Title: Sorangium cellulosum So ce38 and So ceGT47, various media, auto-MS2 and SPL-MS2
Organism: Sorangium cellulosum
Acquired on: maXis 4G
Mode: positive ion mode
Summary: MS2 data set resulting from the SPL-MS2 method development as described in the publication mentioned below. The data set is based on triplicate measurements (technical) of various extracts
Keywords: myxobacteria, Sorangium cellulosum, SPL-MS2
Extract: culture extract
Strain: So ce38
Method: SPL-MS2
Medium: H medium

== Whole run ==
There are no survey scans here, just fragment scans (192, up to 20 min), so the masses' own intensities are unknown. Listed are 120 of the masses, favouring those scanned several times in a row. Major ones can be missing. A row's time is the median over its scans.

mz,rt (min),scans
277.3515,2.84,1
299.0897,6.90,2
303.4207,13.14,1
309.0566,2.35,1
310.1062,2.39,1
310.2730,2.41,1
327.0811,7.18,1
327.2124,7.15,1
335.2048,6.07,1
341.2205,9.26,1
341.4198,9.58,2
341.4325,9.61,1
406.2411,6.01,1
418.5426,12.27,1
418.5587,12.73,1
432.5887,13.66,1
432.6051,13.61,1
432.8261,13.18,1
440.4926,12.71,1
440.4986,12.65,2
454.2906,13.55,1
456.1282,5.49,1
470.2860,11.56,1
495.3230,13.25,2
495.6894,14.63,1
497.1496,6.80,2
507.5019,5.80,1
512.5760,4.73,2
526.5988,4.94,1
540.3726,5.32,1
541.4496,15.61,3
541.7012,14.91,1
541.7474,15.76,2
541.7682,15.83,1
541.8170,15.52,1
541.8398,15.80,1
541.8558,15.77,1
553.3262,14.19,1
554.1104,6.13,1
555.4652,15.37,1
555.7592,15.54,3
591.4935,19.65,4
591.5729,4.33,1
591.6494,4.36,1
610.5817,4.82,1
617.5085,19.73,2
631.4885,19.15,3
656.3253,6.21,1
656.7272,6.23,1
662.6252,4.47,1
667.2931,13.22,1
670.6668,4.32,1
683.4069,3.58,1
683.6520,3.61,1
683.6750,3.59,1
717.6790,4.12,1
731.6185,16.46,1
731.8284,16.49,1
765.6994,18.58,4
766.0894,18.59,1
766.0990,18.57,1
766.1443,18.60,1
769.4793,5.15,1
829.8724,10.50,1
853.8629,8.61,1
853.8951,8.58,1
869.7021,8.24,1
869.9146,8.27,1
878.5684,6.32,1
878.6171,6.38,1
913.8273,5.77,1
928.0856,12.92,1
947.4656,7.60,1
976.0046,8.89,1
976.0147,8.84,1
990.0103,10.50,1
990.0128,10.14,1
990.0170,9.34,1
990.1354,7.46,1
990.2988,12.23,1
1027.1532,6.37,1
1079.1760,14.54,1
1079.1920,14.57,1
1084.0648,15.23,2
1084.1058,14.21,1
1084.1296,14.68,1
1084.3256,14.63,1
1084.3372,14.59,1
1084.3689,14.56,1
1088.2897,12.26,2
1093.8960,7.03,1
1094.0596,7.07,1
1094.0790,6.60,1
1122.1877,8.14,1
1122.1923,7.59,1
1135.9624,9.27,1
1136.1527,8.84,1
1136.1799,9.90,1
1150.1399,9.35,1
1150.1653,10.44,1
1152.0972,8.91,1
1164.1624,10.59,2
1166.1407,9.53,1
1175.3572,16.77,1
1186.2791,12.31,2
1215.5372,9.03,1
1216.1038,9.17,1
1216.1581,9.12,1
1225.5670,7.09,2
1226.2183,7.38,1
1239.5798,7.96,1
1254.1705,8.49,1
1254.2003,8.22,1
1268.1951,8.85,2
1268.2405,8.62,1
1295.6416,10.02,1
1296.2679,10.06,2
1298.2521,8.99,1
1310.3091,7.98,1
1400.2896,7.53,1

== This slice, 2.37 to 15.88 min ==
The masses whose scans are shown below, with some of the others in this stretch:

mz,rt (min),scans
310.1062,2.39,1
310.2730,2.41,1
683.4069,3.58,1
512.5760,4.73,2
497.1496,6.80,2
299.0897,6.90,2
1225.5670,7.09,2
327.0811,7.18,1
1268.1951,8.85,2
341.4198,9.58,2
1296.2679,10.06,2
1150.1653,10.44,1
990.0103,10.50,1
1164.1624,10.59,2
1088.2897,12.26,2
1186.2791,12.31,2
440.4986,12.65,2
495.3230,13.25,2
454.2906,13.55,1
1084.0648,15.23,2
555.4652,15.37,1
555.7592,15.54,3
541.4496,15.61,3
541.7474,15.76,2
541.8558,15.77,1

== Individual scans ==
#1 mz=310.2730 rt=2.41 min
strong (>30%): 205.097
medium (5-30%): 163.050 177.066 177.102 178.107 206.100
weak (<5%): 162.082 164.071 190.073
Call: Best ion formula, uncertain: C19H36NO2+. Some main peaks are unassigned, so the spectrum may be mixed.

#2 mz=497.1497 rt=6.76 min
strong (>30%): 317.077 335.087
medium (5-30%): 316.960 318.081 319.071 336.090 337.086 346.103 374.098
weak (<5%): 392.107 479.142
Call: Tentative formulas, best first: C20H25N4O11+ 0.15. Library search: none.

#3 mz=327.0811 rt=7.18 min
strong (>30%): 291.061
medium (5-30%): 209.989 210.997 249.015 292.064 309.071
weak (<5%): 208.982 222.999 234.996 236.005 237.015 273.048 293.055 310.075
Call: Mass differences fit H2O to 309.071, 2 H2O to 291.061. No formula scored well. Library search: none.

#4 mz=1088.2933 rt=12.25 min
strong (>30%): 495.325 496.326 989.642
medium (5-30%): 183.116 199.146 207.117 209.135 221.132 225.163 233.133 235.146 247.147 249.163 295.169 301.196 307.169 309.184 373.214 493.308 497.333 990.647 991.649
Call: No formula scored well. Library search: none.

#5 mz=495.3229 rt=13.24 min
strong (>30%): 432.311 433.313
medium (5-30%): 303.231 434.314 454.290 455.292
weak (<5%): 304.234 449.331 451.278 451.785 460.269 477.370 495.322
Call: Tentative formulas, best first: C27H47N2O4S+ 0.12. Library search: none.

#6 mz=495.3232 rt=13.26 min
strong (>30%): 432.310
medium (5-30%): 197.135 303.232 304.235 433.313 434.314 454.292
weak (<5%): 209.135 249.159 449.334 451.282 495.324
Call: Tentative formulas, best first: C27H47N2O4S+ 0.21. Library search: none.

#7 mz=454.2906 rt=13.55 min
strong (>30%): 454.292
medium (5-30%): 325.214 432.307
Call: Best ion formula, uncertain: C26H41NNaO4+. A better scan would help confirm this.

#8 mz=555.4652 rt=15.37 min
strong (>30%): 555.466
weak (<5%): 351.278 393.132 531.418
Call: Best ion formula, uncertain: C39H59N2+.

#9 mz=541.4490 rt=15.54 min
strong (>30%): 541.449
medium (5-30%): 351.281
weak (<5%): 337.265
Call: Best ion formula, uncertain: C38H57N2+. A better scan would help confirm this.
Ranked candidates for C38H56N2 [M+H]+:
- 29% Sandacrabin A, CC(C)=CCCC(C)=CCCC(C)=CCn1c(C=C(C)CCC=C(C)CCC=C(C)C)nc2cc(C)c(C)cc21
- 6% 2,3,5,6-tetrakis(octa-2,7-dienyl)benzene-1,4-diamine, C=CCCCC=CCc1c(N)c(CC=CCCCC=C)c(CC=CCCCC=C)c(N)c1CC=CCCCC=C
- 65% other
Fragment ions:
- 541.449 C38H57N2+ precursor
- 351.281 C24H35N2+ (C14H22 lost)
- 337.265 C23H33N2+

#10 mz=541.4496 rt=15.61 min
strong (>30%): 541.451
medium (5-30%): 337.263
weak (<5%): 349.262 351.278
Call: Best ion formula, uncertain: C38H57N2+.
Ranked candidates for C38H56N2 [M+H]+:
- 40% Sandacrabin A, CC(C)=CCCC(C)=CCCC(C)=CCn1c(C=C(C)CCC=C(C)CCC=C(C)C)nc2cc(C)c(C)cc21
- 8% 2,3,5,6-tetrakis(octa-2,7-dienyl)benzene-1,4-diamine, C=CCCCC=CCc1c(N)c(CC=CCCCC=C)c(CC=CCCCC=C)c(N)c1CC=CCCCC=C
- 52% other
Fragment ions:
- 541.451 C38H57N2+ precursor
- 351.278 C24H35N2+ (C14H22 lost)
- 349.262 C24H33N2+ (C14H24 lost)
- 337.263 C23H33N2+

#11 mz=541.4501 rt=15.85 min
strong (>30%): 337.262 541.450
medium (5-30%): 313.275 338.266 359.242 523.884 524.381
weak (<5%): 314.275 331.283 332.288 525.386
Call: Best ion formula, uncertain: C38H57N2+. A better scan would help confirm this.

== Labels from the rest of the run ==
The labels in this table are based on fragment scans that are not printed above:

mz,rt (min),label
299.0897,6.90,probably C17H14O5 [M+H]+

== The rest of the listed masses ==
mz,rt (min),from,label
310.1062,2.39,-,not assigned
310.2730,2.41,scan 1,tentatively C19H36NO2+ (the spectrum may be mixed)
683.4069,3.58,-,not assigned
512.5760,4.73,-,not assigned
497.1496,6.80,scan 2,not assigned
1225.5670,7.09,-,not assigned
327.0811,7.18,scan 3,not assigned
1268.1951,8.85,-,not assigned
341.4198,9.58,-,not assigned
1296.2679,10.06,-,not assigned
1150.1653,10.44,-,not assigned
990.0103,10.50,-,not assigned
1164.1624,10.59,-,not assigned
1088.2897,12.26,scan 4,not assigned
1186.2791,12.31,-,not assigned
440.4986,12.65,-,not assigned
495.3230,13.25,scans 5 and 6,not assigned
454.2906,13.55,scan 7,tentatively C26H41NNaO4+
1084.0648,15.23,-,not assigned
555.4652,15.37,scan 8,tentatively C39H59N2+
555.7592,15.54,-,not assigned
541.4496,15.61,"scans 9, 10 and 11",tentatively C38H57N2+
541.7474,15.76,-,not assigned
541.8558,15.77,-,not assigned